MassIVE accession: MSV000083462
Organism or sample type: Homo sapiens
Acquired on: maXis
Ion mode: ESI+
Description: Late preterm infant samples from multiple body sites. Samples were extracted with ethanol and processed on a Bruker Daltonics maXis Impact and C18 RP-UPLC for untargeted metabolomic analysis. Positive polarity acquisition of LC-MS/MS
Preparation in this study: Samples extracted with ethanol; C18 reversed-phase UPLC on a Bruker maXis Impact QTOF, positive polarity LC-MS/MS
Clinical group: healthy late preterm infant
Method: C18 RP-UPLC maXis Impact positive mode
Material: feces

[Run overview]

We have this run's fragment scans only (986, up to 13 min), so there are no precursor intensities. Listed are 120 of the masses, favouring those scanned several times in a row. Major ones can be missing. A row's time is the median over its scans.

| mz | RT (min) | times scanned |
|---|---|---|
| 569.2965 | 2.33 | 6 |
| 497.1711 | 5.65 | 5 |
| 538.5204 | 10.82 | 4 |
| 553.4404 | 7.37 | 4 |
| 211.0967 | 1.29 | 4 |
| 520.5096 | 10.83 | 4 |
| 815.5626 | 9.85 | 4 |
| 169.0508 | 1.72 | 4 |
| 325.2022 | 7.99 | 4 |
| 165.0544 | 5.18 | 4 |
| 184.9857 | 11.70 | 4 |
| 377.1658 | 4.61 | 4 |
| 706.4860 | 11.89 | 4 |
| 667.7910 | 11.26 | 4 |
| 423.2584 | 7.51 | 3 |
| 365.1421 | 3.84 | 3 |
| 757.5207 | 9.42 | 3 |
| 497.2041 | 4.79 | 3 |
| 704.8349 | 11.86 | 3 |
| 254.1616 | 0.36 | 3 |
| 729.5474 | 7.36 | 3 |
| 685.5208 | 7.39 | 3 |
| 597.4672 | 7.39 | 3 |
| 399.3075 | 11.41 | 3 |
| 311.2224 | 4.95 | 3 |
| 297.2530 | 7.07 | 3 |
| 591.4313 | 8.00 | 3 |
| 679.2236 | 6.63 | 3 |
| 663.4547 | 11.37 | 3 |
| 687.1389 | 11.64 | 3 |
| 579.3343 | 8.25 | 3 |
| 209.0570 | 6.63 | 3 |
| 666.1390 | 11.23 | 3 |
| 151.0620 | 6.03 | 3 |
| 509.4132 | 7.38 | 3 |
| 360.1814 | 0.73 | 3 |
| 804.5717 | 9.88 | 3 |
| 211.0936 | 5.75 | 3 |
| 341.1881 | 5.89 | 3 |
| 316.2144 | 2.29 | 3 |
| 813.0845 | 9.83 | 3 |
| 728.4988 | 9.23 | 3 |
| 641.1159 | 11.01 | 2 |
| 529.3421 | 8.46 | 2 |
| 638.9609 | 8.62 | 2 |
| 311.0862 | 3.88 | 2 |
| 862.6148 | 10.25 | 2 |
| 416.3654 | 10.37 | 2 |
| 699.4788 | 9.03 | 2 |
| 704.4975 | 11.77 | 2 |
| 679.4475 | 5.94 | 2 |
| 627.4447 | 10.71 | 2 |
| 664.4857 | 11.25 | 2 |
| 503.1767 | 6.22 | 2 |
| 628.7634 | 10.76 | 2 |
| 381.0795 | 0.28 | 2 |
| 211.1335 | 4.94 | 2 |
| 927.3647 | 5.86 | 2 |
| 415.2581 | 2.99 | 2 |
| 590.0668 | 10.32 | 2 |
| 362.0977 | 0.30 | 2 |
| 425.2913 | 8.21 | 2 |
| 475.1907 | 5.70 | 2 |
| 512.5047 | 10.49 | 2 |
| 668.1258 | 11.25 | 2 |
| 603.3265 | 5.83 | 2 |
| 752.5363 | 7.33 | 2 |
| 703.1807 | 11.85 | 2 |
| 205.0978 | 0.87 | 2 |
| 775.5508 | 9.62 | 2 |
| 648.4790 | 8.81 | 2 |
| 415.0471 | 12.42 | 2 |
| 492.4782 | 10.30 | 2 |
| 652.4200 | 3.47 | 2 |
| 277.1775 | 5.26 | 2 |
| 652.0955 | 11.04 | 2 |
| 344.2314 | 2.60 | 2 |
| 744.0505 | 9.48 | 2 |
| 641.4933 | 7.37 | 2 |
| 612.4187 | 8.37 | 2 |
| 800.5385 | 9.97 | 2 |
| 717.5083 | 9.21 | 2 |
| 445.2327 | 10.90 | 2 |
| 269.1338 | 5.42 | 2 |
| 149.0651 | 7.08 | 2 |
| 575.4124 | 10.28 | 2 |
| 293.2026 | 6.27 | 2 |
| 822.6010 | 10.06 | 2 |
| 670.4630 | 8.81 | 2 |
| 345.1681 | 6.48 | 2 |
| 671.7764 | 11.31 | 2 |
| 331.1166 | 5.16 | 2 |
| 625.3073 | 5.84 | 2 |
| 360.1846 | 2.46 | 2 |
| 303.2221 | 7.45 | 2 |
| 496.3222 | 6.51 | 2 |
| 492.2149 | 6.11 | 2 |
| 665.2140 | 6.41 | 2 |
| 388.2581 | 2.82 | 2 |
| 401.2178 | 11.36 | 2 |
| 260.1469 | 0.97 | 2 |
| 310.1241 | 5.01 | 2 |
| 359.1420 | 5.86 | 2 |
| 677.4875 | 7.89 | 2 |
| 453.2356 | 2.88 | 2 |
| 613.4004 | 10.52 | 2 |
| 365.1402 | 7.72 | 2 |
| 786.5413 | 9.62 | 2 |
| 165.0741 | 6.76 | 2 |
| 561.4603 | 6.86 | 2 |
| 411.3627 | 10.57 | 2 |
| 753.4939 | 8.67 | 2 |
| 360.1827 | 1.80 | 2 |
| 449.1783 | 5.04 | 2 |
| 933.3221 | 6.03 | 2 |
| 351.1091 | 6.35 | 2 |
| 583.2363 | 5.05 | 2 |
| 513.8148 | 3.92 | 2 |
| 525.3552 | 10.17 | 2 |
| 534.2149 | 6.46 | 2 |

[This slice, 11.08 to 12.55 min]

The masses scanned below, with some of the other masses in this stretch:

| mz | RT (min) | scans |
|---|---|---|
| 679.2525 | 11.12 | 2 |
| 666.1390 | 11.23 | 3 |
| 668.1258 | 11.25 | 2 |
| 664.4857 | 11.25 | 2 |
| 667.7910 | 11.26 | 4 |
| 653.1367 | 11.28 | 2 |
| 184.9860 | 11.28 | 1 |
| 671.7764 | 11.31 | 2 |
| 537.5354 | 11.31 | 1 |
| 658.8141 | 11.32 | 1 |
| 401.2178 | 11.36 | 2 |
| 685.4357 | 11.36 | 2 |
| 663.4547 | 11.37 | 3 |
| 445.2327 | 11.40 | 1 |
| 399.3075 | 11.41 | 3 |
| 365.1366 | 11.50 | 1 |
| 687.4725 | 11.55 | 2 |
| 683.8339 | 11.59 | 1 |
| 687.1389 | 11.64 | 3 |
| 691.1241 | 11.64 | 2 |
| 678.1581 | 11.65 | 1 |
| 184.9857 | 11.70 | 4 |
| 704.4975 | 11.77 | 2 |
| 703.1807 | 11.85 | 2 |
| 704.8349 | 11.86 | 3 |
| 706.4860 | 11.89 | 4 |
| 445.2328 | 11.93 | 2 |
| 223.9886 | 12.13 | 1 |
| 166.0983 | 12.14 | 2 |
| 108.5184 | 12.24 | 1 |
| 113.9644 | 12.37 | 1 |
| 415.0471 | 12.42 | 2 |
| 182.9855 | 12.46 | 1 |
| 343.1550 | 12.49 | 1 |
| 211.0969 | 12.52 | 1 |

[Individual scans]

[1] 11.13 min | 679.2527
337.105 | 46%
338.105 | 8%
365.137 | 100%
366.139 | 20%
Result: Candidate ion formulas, none certain: C38H40NaO10+ 0.08. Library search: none.

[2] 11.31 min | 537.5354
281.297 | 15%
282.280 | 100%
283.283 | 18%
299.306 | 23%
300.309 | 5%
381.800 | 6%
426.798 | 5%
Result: [M+H]+ of C34H68N2O2; a weak lead is N-[2-(hexadecanoylamino)ethyl]hexadecanamide, CCCCCCCCCCCCCCCC(=O)NCCNC(=O)CCCCCCCCCCCCCCC or something close to it. A better scan would help confirm this. Confidence 0.53.
Fragment ions: 281.297 = C18H37N2+ | 282.280 = C18H36NO+ | 299.306 = C18H39N2O+

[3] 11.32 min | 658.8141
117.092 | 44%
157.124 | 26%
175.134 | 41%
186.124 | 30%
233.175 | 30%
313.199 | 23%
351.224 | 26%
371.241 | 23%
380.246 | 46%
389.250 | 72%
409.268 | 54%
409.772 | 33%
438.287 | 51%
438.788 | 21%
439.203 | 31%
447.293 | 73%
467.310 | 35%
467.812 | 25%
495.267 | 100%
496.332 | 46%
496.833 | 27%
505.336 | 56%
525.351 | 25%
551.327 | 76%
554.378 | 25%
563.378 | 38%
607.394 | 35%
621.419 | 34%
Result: Fragments with one fitting formula: 157.124 C9H17O2+. Formula: undetermined. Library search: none.

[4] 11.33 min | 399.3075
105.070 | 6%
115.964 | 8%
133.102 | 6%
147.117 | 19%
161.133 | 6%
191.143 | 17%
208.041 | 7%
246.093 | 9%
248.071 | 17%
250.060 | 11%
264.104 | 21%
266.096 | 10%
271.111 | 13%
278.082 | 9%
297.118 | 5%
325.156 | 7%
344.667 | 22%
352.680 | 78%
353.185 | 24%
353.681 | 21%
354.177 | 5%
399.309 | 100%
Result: Fragments with one fitting formula: 161.133 C12H17+, 133.102 C10H13+. Formula: undetermined. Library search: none.

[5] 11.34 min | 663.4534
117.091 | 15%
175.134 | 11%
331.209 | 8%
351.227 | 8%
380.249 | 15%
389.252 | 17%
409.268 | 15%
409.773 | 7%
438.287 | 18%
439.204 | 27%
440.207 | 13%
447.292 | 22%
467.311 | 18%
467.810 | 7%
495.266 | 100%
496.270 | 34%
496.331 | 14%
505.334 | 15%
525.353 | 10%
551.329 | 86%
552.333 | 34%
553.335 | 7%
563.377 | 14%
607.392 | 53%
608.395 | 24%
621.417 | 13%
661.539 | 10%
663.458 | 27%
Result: Level 3: C42H63O4P | [M+H]+ | Tris(2,4-di-tert-butylphenyl)phosphate or isomer | CC(C)(C)c1ccc(OP(=O)(Oc2ccc(C(C)(C)C)cc2C(C)(C)C)Oc2ccc(C(C)(C)C)cc2C(C)(C)C)c(C(C)(C)C)c1.
Fragment ions: 439.204 = C26H32O4P+ | 495.266 = C30H40O4P+ | 551.329 = C34H48O4P+ | 607.392 = C38H56O4P+ | 663.458 = C42H64O4P+ (precursor)

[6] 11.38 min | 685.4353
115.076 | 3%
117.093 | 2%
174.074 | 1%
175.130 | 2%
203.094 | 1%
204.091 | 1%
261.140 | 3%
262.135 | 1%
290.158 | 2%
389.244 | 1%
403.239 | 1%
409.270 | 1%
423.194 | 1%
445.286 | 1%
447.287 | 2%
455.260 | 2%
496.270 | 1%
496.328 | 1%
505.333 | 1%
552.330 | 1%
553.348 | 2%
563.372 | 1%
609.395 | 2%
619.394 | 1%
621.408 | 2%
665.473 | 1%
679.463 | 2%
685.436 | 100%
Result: Comes out with scan 5, and the two masses fit one molecule, C42H63O4P, as [M+H]+ there and [M+Na]+ here. So this ion is probably C42H63NaO4P+.

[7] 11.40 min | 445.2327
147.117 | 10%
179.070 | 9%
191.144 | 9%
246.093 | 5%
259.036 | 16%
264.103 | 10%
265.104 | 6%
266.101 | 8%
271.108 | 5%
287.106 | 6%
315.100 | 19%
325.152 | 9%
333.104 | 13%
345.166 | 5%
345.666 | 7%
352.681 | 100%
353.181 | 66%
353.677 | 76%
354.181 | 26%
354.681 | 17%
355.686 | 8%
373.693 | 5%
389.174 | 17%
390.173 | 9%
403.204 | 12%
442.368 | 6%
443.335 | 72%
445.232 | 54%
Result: Tentative composition C20H39NaO7P+. A better scan would help confirm this. Some main peaks are unassigned, so the spectrum may be mixed.

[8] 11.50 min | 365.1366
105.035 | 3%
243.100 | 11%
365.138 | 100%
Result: Tentative composition C20H22NaO5+. Confidence 0.63.
Candidates for C20H22O5 [M+Na]+, with the chance of each: Di(propylene glycol) dibenzoate, CC(COCC(C)OC(=O)c1ccccc1)OC(=O)c1ccccc1, p=0.29 | 2-(2-benzoyloxypropoxy)propyl benzoate, CC(COC(=O)c1ccccc1)OCC(C)OC(=O)c1ccccc1, p=0.09 | 3-(3-benzoyloxypropoxy)propyl benzoate, O=C(OCCCOCCCOC(=O)c1ccccc1)c1ccccc1, p=0.06 | [2-(benzoyloxymethyl)-2-(hydroxymethyl)butyl] benzoate, CCC(CO)(COC(=O)c1ccccc1)COC(=O)c1ccccc1, p=0.05 | not listed, p=0.51
Fragment ions: 105.035 = C7H5O+ | 243.100 = C13H16NaO3+ | 365.138 = C20H22NaO5+ (precursor)

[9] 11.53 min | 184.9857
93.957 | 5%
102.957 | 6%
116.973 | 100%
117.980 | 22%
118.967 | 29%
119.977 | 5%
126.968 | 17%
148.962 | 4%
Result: Likely inorganic or metal-containing ion. Confidence 0.80.

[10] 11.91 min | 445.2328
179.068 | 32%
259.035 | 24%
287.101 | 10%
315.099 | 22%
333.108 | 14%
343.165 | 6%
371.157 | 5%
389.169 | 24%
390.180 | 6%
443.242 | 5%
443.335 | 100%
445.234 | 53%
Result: Tentative composition C20H39NaO7P+. Confidence 0.90.
Fragment ions: 179.068 = C8H12NaO3+ | 259.035 = C8H13NaO6P+ | 287.101 = C11H21NaO5P+ | 315.099 = C12H21NaO6P+ | 333.108 = C12H23NaO7P+ | 343.165 = C15H29NaO5P+ | 389.169 = C16H31NaO7P+ | 445.234 = C20H39NaO7P+ (precursor)

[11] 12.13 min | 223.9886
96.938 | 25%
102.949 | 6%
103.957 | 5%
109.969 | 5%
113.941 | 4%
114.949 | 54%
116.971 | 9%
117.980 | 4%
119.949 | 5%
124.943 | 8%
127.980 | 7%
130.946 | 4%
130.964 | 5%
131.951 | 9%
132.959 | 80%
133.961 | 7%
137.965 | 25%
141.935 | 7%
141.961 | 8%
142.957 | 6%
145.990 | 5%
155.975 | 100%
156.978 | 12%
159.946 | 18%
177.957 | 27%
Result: Likely inorganic or metal-containing ion. Confidence 0.80.

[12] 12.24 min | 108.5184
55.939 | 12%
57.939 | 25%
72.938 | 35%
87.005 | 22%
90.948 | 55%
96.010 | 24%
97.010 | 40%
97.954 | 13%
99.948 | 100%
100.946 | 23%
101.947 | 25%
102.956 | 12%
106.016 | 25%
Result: Likely inorganic or metal-containing ion. A better scan would help confirm this. Confidence 0.78.

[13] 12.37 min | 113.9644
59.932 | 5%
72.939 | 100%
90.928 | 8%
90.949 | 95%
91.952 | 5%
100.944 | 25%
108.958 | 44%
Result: Likely inorganic or metal-containing ion. Confidence 0.80.

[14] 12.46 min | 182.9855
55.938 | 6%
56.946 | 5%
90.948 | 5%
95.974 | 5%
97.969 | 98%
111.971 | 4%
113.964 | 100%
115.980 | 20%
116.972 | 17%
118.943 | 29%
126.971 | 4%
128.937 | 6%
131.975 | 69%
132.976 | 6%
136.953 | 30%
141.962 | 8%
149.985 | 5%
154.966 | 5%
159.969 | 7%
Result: Likely inorganic or metal-containing ion. Confidence 0.80.

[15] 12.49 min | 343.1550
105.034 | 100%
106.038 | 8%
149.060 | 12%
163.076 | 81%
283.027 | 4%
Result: [M+H]+ of C20H22O5; best candidate, uncertain: Di(propylene glycol) dibenzoate, CC(COCC(C)OC(=O)c1ccccc1)OC(=O)c1ccccc1. Confidence 0.59. Likely class: Benzene and substituted derivatives.
Candidates for C20H22O5 [M+H]+, with the chance of each: Di(propylene glycol) dibenzoate, CC(COCC(C)OC(=O)c1ccccc1)OC(=O)c1ccccc1, p=0.59 | 2-(2-benzoyloxypropoxy)propyl benzoate, CC(COC(=O)c1ccccc1)OCC(C)OC(=O)c1ccccc1, p=0.11 | 3-(3-benzoyloxypropoxy)propyl benzoate, O=C(OCCCOCCCOC(=O)c1ccccc1)c1ccccc1, p=0.10 | 2-(1-benzoyloxypropan-2-yloxy)propyl benzoate, CC(COC(=O)c1ccccc1)OC(C)COC(=O)c1ccccc1, p=0.09 | not listed, p=0.11
Fragment ions: 105.034 = C7H5O+ | 149.060 = C9H9O2+ | 163.076 = C10H11O2+

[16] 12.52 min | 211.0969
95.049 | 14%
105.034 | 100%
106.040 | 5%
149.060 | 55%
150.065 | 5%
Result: Likely 2-(2-Hydroxyethoxy)ethyl benzoate, O=C(OCCOCCO)c1ccccc1 (C11H14O4, [M+H]+). Confidence 0.75.
Candidates for C11H14O4 [M+H]+, with the chance of each: 2-(2-Hydroxyethoxy)ethyl benzoate, O=C(OCCOCCO)c1ccccc1, p=0.75 | not listed, p=0.25
Fragment ions: 95.049 = C6H7O+ | 105.034 = C7H5O+ benzoyl | 149.060 = C9H9O2+ (*CCOC(=O)c1ccccc1)

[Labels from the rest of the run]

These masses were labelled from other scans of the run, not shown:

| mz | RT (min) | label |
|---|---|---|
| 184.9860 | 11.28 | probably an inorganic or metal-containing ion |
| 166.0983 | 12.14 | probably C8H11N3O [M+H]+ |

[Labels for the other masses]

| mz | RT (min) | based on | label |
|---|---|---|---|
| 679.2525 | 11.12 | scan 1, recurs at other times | unlabelled (perhaps background, or a peak's tail) |
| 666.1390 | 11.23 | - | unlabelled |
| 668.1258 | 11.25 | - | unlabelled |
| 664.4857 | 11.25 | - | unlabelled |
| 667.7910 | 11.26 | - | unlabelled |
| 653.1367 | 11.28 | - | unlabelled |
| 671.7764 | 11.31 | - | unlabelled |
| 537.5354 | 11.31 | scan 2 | tentatively N-[2-(hexadecanoylamino)ethyl]hexadecanamide or an isomer, C34H68N2O2 [M+H]+, usually a lab contaminant |
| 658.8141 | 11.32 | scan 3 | unlabelled |
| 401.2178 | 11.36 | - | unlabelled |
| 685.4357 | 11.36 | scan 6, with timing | probably [M+Na]+ of the molecule that gives 663.4547 (tentatively Tris(2,4-di-tert-butylphenyl)phosphate or an isomer), usually a lab contaminant |
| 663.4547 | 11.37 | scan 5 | tentatively Tris(2,4-di-tert-butylphenyl)phosphate or an isomer, C42H63O4P [M+H]+, usually a lab contaminant |
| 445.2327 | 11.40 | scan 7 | tentatively C20H39NaO7P+ (the spectrum may be mixed) |
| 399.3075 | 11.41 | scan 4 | unlabelled |
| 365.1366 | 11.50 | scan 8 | tentatively C20H22NaO5+ |
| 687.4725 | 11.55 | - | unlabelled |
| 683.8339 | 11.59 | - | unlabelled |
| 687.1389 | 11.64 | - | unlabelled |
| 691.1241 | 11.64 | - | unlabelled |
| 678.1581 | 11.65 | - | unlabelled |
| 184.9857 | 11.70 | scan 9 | probably an inorganic or metal-containing ion |
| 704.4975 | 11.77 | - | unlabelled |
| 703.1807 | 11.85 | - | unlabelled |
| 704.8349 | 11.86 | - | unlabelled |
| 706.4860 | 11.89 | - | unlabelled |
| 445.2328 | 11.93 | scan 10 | tentatively C20H39NaO7P+ |
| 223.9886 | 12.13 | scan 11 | probably an inorganic or metal-containing ion |
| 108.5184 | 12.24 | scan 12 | probably an inorganic or metal-containing ion |
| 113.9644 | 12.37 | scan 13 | probably an inorganic or metal-containing ion |
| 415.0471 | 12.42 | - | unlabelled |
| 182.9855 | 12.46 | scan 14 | probably an inorganic or metal-containing ion |
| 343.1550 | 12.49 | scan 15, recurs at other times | tentatively Di(propylene glycol) dibenzoate, C20H22O5 [M+H]+, usually a lab contaminant (perhaps background, or a peak's tail) |
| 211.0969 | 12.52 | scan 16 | likely 2-(2-Hydroxyethoxy)ethyl benzoate, C11H14O4 [M+H]+, usually a lab contaminant |

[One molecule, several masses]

- At 11.37 min, 2 masses probably come from one molecule, tentatively Tris(2,4-di-tert-butylphenyl)phosphate or an isomer (C42H63O4P), usually a lab contaminant: 663.4547 [M+H]+ and 685.4357 [M+Na]+.